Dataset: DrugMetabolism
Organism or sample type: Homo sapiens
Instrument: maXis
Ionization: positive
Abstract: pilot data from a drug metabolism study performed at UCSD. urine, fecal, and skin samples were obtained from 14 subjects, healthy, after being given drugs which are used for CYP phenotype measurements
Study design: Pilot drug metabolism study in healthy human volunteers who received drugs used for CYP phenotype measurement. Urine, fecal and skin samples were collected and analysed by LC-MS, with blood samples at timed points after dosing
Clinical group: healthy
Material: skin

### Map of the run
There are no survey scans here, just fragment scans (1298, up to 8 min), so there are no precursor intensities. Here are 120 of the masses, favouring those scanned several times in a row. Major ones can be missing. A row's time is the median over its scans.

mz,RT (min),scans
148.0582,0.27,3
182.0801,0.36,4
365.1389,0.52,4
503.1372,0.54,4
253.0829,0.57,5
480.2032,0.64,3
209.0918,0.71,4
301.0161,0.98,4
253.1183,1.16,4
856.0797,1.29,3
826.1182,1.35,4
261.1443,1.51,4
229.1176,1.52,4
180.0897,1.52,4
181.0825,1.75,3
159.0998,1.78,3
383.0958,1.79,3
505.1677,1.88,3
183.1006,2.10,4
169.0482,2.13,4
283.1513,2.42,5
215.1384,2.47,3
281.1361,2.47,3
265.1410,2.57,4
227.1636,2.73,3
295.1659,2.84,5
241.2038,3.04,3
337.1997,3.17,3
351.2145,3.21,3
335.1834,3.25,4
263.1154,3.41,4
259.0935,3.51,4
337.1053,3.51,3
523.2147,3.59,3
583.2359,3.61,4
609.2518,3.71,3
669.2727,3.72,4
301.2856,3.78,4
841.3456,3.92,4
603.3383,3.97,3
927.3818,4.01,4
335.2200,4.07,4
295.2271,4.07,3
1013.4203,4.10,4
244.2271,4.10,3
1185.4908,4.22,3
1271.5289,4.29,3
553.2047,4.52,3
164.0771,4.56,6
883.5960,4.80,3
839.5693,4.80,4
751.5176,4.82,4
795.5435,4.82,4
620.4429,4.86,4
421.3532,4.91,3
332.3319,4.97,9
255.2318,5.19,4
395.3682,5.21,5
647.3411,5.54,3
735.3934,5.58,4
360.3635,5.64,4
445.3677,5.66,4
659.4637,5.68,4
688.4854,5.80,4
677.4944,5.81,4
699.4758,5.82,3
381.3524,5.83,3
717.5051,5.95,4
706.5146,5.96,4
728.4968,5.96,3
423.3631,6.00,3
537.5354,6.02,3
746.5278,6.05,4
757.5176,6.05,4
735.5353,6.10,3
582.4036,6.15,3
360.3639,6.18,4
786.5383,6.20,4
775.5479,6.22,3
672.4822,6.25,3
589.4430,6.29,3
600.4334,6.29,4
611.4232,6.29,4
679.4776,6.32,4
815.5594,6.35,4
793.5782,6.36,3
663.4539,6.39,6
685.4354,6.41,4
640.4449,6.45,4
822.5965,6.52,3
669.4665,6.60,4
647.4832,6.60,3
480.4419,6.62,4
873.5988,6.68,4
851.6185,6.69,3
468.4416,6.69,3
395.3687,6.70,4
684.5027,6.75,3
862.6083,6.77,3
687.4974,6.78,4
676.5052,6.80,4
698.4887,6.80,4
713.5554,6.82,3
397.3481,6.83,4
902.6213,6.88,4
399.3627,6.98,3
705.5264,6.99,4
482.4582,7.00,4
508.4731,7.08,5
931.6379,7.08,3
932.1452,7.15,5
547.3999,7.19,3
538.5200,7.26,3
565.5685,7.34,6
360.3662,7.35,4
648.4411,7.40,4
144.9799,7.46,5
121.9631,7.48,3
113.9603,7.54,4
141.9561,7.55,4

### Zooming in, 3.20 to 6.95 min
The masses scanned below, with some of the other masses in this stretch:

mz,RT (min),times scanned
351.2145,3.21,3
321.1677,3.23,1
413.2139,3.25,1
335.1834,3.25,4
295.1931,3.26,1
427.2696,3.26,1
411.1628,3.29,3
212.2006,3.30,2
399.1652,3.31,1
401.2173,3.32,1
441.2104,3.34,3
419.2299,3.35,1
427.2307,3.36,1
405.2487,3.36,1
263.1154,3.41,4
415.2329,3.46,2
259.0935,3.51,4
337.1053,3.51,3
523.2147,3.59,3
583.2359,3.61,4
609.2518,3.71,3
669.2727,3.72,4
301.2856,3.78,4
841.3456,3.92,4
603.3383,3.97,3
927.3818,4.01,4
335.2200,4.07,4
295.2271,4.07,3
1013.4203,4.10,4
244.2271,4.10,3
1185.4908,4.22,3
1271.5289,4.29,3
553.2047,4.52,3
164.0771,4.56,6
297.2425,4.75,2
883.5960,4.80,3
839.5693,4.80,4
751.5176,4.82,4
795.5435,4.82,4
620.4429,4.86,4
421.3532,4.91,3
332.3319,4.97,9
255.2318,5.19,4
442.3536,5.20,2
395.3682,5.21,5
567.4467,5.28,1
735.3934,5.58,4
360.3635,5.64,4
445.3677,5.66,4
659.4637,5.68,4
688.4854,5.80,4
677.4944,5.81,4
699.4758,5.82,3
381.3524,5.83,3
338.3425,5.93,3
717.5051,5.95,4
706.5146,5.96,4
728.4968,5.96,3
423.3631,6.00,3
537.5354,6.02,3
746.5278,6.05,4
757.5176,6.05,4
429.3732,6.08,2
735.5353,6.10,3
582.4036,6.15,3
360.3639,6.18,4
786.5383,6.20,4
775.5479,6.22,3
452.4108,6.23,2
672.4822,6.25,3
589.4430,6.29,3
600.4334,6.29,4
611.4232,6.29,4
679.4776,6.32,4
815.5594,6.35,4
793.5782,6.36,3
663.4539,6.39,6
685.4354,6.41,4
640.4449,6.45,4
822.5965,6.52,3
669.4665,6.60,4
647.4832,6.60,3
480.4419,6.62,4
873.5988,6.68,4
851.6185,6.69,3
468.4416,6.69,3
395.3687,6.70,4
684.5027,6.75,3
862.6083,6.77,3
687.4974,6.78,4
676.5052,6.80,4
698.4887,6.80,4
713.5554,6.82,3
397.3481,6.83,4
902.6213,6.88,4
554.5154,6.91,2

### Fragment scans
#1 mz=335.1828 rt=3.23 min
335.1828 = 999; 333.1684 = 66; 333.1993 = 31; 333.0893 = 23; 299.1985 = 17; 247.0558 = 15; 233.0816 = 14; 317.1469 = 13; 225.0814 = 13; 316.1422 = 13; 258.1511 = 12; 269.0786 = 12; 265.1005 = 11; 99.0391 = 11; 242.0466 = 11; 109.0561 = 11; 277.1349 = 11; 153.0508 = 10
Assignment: Best ion formula, uncertain: C17H28NaO5+. This ion alone may not settle the call.

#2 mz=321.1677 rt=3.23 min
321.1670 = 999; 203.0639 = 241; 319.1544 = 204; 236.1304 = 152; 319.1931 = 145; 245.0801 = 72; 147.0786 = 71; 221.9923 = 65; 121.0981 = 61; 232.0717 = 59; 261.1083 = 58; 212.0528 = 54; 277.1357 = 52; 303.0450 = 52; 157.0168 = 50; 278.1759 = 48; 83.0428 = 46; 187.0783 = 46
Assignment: Best ion formula, uncertain: C13H25N2O7+. This spectrum alone may not be enough to confirm it.

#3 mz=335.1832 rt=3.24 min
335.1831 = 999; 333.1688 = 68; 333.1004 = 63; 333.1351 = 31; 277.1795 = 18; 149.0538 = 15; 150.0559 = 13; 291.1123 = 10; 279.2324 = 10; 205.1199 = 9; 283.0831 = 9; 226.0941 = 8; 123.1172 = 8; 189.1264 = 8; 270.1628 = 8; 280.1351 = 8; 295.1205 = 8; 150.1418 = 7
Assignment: Best ion formula, uncertain: C17H28NaO5+. This ion alone may not settle the call.

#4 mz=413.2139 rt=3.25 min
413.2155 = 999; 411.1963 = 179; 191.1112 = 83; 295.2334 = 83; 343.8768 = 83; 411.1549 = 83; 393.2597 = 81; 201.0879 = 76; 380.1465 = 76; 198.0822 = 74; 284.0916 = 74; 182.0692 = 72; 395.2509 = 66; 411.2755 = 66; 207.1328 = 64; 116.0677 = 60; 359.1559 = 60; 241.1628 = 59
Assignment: Ion formula C19H34NaO8+; adduct and structure open. This ion alone may not settle the call.

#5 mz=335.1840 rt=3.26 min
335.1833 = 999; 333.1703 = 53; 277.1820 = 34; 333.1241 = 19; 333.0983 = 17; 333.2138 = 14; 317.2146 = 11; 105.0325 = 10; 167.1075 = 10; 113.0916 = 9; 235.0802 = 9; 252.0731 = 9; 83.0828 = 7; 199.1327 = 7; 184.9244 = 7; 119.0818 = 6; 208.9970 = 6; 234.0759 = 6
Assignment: Best ion formula, uncertain: C17H28NaO5+. This ion alone may not settle the call.

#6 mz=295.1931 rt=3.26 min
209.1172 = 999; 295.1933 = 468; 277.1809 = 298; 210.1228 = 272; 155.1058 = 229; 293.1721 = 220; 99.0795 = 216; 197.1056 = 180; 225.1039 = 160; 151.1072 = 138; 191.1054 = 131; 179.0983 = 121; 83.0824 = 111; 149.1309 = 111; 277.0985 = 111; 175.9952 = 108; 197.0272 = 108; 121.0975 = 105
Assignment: Best ion formula, uncertain: C17H27O4+. This scan alone may not settle the call.
Fragment ions:
- 277.1809 C17H25O3+
- 209.1172 C12H17O3+
- 191.1054 C12H15O2+
- 155.1058 C9H15O2+
- 149.1309 C11H17+
- 99.0795 C6H11O+

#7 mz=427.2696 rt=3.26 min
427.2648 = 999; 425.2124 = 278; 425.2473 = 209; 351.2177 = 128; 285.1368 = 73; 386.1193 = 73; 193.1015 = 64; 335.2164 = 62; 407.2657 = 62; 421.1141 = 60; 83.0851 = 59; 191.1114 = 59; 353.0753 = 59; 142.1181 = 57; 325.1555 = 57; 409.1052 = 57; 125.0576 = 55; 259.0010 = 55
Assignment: Small ions: 83.0851 C6H11+.

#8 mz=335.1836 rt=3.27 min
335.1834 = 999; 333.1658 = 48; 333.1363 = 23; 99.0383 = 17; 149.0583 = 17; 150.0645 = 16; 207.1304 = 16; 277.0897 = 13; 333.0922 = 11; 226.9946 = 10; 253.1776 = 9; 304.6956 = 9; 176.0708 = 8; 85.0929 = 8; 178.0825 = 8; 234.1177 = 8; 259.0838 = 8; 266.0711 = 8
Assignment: Best ion formula, uncertain: C17H28NaO5+. This ion alone may not settle the call.

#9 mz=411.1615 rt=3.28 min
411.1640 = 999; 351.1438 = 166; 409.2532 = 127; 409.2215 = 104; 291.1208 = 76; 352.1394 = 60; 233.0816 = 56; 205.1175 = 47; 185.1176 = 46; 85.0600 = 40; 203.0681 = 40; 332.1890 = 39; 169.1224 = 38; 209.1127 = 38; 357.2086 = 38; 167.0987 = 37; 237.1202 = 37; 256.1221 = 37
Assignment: Best ion formula, uncertain: C18H28NaO9+. This scan alone may not settle the call.

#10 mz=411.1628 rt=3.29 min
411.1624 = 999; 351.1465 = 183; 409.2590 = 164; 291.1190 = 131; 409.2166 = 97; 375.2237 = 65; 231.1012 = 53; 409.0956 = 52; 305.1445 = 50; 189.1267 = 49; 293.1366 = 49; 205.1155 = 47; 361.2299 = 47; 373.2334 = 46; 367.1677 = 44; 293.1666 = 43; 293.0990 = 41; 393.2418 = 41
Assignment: Best ion formula, uncertain: C18H28NaO9+. This scan alone may not settle the call.

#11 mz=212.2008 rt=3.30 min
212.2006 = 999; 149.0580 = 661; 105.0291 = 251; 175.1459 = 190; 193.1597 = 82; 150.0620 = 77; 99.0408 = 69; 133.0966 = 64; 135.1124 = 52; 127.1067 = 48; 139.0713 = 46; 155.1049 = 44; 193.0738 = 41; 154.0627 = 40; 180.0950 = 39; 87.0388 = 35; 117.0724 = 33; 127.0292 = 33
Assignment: Best ion formula, uncertain: C13H26NO+. Possibly formed in the source. Much of the strong signal is not assigned to this ion.

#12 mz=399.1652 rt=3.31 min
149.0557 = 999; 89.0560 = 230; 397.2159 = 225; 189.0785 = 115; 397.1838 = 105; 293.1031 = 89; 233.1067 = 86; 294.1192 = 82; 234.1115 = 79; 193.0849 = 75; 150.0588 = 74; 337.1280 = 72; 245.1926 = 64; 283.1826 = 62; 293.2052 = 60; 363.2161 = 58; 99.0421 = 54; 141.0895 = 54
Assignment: Ion formula C19H27O9+; adduct and structure open. This scan alone may not settle the call. Much of the strong signal is not assigned to this ion.

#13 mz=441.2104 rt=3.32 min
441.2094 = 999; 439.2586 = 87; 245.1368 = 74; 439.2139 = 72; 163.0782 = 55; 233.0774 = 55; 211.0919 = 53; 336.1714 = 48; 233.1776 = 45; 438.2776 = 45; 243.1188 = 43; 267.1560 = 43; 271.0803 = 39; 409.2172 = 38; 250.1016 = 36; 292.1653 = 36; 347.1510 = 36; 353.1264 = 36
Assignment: Best ion formula, uncertain: C20H34NaO9+. This scan alone may not settle the call.

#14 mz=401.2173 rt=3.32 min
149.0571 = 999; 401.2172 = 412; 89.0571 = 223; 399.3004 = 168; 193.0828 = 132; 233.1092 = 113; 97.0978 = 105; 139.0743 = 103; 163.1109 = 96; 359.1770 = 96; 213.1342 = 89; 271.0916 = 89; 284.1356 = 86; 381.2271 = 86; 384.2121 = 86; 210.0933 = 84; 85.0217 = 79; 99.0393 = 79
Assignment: Best ion formula, uncertain: C20H33O8+. This ion alone may not settle the call. Much of the strong signal is not assigned to this ion.

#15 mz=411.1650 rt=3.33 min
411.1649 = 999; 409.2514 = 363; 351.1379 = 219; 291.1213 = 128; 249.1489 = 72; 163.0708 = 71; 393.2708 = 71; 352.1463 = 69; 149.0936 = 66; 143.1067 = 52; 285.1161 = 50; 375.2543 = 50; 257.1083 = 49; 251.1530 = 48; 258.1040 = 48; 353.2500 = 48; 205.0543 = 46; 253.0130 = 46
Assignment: Best ion formula, uncertain: C18H28NaO9+. This scan alone may not settle the call.

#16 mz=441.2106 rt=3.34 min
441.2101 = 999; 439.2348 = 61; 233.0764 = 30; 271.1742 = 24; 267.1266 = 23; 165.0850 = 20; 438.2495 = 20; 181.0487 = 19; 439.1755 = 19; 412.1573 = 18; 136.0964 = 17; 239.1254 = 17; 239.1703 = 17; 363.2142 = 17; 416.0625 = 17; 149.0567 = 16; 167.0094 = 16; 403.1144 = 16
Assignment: Best ion formula, uncertain: C20H34NaO9+. This scan alone may not settle the call.

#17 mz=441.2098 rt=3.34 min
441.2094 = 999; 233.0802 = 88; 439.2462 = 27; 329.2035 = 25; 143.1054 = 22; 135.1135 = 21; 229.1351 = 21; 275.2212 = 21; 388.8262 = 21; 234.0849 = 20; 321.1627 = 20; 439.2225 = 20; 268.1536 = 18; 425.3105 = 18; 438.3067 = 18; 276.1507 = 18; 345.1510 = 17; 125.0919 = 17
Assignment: Ion formula C20H34NaO9+; adduct and structure open. This scan alone may not settle the call.

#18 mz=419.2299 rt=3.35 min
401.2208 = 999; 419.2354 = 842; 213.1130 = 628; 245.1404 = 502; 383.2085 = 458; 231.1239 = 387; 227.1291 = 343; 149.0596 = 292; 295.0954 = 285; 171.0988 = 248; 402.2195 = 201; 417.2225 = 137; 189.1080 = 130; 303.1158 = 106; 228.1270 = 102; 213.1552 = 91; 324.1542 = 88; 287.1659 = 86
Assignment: Neutral losses: H2O to 401.2208, 2 H2O to 383.2085.

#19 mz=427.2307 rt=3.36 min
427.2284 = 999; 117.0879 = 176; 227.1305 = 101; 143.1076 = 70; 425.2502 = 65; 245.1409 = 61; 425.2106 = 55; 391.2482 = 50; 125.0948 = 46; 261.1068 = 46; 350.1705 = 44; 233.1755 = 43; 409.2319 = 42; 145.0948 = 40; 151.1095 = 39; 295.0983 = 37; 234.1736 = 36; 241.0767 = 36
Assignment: Ion formula C20H36NaO8+; adduct and structure open. This ion alone may not settle the call.

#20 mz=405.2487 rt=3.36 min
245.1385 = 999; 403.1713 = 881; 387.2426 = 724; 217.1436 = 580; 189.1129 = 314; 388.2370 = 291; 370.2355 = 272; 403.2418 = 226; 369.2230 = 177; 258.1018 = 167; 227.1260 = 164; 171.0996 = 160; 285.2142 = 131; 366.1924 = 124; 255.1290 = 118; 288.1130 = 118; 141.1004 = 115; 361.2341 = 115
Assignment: Ion formula C20H37O8+; adduct and structure open. This scan alone may not settle the call.

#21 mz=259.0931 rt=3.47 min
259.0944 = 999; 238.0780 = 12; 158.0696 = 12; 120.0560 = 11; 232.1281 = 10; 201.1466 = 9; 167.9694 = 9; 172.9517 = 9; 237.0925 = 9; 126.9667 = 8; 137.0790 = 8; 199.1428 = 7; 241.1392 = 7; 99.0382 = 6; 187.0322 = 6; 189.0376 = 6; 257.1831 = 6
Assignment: Best ion formula, uncertain: C13H16NaO4+. This scan alone may not settle the call.

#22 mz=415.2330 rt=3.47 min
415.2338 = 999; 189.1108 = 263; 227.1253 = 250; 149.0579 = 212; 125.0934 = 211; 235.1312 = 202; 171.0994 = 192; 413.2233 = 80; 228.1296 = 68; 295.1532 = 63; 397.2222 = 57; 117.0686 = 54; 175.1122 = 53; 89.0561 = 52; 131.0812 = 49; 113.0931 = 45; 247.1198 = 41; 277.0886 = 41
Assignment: Best ion formula, uncertain: C21H35O8+.
Fragment ions:
- 415.2338 precursor
- 397.2222 C21H33O7+
- 295.1532 C16H23O5+
- 277.0886 C11H17O8+
- 235.1312 C14H19O3+
- 227.1253 C12H19O4+
- 189.1108 C9H17O4+
- 175.1122 C12H15O+
- 171.0994 C9H15O3+
- 149.0579 C9H9O2+
- 117.0686 C9H9+

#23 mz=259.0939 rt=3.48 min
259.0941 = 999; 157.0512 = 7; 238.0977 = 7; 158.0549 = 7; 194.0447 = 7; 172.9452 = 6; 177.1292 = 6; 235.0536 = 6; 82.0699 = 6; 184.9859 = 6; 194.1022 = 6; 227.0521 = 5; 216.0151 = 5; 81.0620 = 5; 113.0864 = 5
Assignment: Best ion formula, uncertain: C13H16NaO4+. This scan alone may not settle the call.

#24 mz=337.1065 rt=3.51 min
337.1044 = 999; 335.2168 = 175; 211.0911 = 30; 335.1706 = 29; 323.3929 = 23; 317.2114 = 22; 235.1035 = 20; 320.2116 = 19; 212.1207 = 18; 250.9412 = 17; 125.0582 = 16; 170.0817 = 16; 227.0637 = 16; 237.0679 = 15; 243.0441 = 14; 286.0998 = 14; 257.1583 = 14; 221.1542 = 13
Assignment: Best ion formula, uncertain: C18H18NaO5+. This ion alone may not settle the call.

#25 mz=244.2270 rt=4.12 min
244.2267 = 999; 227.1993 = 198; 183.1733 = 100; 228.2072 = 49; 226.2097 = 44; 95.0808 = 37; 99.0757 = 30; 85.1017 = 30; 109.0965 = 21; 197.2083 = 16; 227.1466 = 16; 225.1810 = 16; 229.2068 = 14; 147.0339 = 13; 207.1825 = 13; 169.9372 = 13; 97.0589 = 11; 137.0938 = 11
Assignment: Ion formula C14H30NO2+; adduct and structure open.
Fragment ions:
- 244.2267 precursor
- 227.1993 C14H27O2+
- 183.1733 C12H23O+
- 85.1017 C6H13+

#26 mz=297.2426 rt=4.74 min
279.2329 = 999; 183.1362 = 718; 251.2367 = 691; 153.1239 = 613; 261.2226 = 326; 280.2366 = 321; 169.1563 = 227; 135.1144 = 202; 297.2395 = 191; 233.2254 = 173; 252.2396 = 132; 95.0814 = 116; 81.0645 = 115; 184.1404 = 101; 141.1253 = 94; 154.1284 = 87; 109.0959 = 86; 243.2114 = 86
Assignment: Ion formula C18H33O3+; adduct and structure open.
Fragment ions:
- 297.2395 precursor
- 279.2329 C18H31O2+
- 261.2226 C18H29O+
- 251.2367 C17H31O+
- 243.2114 C18H27+
- 233.2254 C17H29+
- 183.1362 C11H19O2+
- 169.1563 C11H21O+
- 141.1253 C9H17O+

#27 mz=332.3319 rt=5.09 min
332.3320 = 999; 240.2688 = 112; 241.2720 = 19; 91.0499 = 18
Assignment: [M]+ of C23H42N: Benzyl-dimethyl-tetradecylammonium, CCCCCCCCCCCCCC[N+](C)(C)Cc1ccccc1, or an isomer much like it. Class: Benzene and substituted derivatives.
Fragment ions:
- 332.3320 precursor
- 240.2688 C16H34N+

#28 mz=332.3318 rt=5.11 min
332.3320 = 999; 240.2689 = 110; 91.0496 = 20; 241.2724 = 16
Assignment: [M]+ of C23H42N: Benzyl-dimethyl-tetradecylammonium, CCCCCCCCCCCCCC[N+](C)(C)Cc1ccccc1, or an isomer much like it. Class: Benzene and substituted derivatives.
Fragment ions:
- 332.3320 precursor
- 240.2689 C16H34N+

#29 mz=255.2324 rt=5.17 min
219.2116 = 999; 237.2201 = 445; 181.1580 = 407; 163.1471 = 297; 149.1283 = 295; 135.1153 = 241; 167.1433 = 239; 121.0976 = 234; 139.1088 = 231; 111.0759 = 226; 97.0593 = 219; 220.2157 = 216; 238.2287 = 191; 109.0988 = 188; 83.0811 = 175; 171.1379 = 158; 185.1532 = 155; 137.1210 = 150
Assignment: Ion formula C16H31O2+; adduct and structure open.
Fragment ions:
- 237.2201 C16H29O+
- 219.2116 C16H27+
- 185.1532 C11H21O2+
- 181.1580 C12H21O+
- 171.1379 C10H19O2+
- 167.1433 C11H19O+
- 135.1153 C10H15+

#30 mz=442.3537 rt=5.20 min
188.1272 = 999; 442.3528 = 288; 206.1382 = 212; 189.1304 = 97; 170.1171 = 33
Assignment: Likely formula C25H47NO5 ([M+H]+, ion C25H48NO5+). Class: Fatty Acyls.
Fragment ions:
- 442.3528 precursor
- 206.1382 C9H20NO4+
- 188.1272 C9H18NO3+

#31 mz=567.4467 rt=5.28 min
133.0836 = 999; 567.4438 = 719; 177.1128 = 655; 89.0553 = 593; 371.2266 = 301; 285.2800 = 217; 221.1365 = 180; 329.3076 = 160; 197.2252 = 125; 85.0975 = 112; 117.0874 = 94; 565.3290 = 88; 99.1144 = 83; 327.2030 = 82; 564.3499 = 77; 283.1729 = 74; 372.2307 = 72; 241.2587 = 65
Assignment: Likely formula C30H62O9 ([M+H]+, ion C30H63O9+). Class: Organooxygen compounds.
Fragment ions:
- 567.4438 precursor
- 371.2266 C16H35O9+
- 327.2030 C14H31O8+
- 285.2800 C18H37O2+
- 283.1729 C12H27O7+
- 221.1365 C10H21O5+
- 197.2252 C14H29+
- 177.1128 C8H17O4+
- 133.0836 C6H13O3+
Ranked candidates for C30H62O9 [M+H]+:
- CCCCCCCCCCCCCCOCCOCCOCCOCCOCCOCCOCCOCCO (49%)
- other (51%)

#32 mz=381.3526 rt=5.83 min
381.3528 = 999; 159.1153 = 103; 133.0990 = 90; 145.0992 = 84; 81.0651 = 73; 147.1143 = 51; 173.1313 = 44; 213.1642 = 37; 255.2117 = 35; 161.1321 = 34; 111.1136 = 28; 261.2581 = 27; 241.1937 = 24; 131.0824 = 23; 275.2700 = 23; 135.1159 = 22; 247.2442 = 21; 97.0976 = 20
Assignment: Ion formula C28H45+; adduct and structure open. Class: Steroids and steroid derivatives.
Fragment ions:
- 381.3528 precursor
- 275.2700 C20H35+
- 261.2581 C19H33+
- 255.2117 C19H27+
- 241.1937 C18H25+
- 213.1642 C16H21+
- 173.1313 C13H17+
- 161.1321 C12H17+
- 159.1153 C12H15+
- 145.0992 C11H13+
- 135.1159 C10H15+
- 133.0990 C10H13+

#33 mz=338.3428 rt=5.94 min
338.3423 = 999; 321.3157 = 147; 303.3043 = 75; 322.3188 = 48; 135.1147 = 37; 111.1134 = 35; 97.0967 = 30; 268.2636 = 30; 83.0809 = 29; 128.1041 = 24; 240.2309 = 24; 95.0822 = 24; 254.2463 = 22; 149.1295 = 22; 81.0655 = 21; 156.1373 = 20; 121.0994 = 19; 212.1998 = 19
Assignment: Lipid FA 22:1 amide (C22H43NO, [M+H]+); chains and positions are not fixed.
Fragment ions:
- 338.3423 precursor
- 321.3157 C22H41O+
- 303.3043 C22H39+
- 268.2636 C17H34NO+
- 254.2463 C16H32NO+
- 240.2309 C15H30NO+
- 212.1998 C13H26NO+
- 156.1373 C9H18NO+
- 135.1147 C10H15+
- 121.0994 C9H13+

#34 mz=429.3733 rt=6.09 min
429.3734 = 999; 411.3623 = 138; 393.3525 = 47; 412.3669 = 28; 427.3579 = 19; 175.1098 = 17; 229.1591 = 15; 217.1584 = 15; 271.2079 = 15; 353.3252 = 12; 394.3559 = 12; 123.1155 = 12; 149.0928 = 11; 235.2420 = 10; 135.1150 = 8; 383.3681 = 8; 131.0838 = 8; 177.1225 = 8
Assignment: Ion formula C29H49O2+; adduct and structure open.
Fragment ions:
- 429.3734 precursor
- 411.3623 C29H47O+
- 393.3525 C29H45+
- 383.3681 C28H47+
- 235.2420 C17H31+
- 229.1591 C16H21O+
- 217.1584 C15H21O+
- 175.1098 C12H15O+
- 135.1150 C10H15+
- 131.0838 C10H11+
- 123.1155 C9H15+

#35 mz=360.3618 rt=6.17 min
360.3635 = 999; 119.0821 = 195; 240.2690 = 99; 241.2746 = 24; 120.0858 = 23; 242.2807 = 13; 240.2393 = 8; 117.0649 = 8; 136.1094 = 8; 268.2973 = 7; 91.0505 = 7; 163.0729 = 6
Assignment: Best ion formula, uncertain: C25H46N+. This scan alone may not settle the call.

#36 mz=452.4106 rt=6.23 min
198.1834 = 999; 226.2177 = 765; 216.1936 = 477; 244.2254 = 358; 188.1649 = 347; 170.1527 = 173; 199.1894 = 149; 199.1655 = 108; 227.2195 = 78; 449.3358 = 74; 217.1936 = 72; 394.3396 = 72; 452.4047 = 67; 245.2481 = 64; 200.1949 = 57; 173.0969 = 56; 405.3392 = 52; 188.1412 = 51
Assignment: Best ion formula, uncertain: C28H54NO3+.
Fragment ions:
- 452.4047 precursor
- 245.2481 C15H33O2+
- 244.2254 C14H30NO2+
- 226.2177 C14H28NO+
- 217.1936 C16H25+
- 216.1936 C12H26NO2+
- 198.1834 C12H24NO+
- 188.1649 C10H22NO2+
- 188.1412 C13H18N+
- 173.0969 C12H13O+
- 170.1527 C10H20NO+

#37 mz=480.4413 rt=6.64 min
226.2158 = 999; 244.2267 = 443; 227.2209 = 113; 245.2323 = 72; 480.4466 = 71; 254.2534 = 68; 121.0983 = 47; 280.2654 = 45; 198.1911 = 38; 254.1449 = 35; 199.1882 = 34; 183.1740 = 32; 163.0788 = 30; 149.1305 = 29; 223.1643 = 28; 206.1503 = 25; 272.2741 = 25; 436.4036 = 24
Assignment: Ion formula C30H58NO3+; adduct and structure open.
Fragment ions:
- 244.2267 C14H30NO2+
- 226.2158 C14H28NO+

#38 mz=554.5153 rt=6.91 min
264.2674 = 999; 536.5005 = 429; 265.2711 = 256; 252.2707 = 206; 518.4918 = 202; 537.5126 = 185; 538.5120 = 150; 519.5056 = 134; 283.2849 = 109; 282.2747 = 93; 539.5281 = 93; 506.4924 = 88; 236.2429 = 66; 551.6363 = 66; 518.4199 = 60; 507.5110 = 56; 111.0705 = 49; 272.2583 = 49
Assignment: Likely formula C34H67NO4 ([M+H]+, ion C34H68NO4+). Class: Organooxygen compounds.
Fragment ions:
- 536.5005 C34H66NO3+
- 518.4918 C34H64NO2+
- 506.4924 C33H64NO2+
- 272.2583 C16H34NO2+
- 264.2674 C18H34N+

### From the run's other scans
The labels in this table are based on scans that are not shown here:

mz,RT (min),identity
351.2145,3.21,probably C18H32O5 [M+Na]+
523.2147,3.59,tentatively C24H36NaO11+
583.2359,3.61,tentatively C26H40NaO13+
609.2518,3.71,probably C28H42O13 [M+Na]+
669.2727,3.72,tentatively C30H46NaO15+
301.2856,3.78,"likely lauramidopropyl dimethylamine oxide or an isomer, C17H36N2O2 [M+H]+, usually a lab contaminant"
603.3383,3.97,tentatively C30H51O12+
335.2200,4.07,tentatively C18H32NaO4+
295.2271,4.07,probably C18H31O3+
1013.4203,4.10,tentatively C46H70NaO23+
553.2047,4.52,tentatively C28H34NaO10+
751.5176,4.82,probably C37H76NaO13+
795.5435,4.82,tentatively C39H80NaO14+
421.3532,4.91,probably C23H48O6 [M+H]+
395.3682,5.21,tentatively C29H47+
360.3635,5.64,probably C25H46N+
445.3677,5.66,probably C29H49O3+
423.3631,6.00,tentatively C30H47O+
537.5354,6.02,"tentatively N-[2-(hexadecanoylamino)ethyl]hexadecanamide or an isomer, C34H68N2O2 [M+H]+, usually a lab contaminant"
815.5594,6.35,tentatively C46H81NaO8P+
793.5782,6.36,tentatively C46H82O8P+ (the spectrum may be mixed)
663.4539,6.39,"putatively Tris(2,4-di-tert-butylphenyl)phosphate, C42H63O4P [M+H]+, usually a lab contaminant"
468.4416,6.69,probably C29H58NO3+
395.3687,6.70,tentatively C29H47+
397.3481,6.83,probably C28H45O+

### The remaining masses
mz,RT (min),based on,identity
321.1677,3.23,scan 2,tentatively C13H25N2O7+
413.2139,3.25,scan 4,probably C19H34NaO8+
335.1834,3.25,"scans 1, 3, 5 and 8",tentatively C17H28NaO5+
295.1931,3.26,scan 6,tentatively C17H27O4+
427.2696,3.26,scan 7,not assigned
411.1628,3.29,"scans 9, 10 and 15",tentatively C18H28NaO9+
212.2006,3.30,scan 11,tentatively C13H26NO+ (the spectrum may be mixed)
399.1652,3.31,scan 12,probably C19H27O9+ (the spectrum may be mixed)
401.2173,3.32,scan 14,tentatively C20H33O8+ (the spectrum may be mixed)
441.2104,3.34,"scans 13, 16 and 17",tentatively C20H34NaO9+
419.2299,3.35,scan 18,not assigned
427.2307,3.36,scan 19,probably C20H36NaO8+
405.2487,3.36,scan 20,probably C20H37O8+
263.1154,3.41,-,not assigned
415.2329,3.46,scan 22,tentatively C21H35O8+
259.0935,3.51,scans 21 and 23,tentatively C13H16NaO4+
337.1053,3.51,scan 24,tentatively C18H18NaO5+
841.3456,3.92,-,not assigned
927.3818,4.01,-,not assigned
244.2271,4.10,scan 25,C14H30NO2+
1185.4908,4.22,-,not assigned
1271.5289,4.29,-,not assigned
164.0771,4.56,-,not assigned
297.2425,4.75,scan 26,C18H33O3+
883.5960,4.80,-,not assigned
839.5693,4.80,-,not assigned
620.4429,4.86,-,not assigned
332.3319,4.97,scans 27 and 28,"Benzyl-dimethyl-tetradecylammonium or an isomer, C23H42N [M]+, usually a lab contaminant"
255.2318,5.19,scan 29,C16H31O2+
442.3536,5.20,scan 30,probably C25H47NO5 [M+H]+
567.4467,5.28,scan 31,"probably C30H62O9 [M+H]+, in a PEG-type series, so probably a contaminant"
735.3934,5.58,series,"likely an ethoxylated polymer, in a series with steps of C2H4O"
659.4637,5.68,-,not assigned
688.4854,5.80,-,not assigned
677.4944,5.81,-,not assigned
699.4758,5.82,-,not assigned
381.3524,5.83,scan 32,C28H45+
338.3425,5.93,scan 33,"FA 22:1 amide, C22H43NO [M+H]+, usually a lab contaminant"
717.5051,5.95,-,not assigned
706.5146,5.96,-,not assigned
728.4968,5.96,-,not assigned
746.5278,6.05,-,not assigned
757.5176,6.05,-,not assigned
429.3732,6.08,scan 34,C29H49O2+
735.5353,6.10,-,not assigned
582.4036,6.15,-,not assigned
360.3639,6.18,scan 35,tentatively C25H46N+
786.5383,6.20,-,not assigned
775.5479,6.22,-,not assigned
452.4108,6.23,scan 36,tentatively C28H54NO3+
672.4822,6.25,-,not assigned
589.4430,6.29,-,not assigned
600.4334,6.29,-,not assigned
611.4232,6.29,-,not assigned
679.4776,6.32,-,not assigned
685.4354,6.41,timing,"probably [M+Na]+ of the molecule that gives 663.4539 (putatively Tris(2,4-di-tert-butylphenyl)phosphate), usually a lab contaminant"
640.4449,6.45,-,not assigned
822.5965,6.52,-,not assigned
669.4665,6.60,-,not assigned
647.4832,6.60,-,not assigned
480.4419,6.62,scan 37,C30H58NO3+
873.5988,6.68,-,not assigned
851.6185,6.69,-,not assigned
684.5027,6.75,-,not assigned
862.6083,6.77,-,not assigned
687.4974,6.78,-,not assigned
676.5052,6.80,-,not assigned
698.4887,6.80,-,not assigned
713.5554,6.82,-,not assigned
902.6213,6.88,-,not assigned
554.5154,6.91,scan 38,probably C34H67NO4 [M+H]+

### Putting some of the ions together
- At 6.39 min, 2 masses probably come from one molecule, putatively Tris(2,4-di-tert-butylphenyl)phosphate (C42H63O4P), usually a lab contaminant: 663.4539 [M+H]+ and 685.4354 [M+Na]+.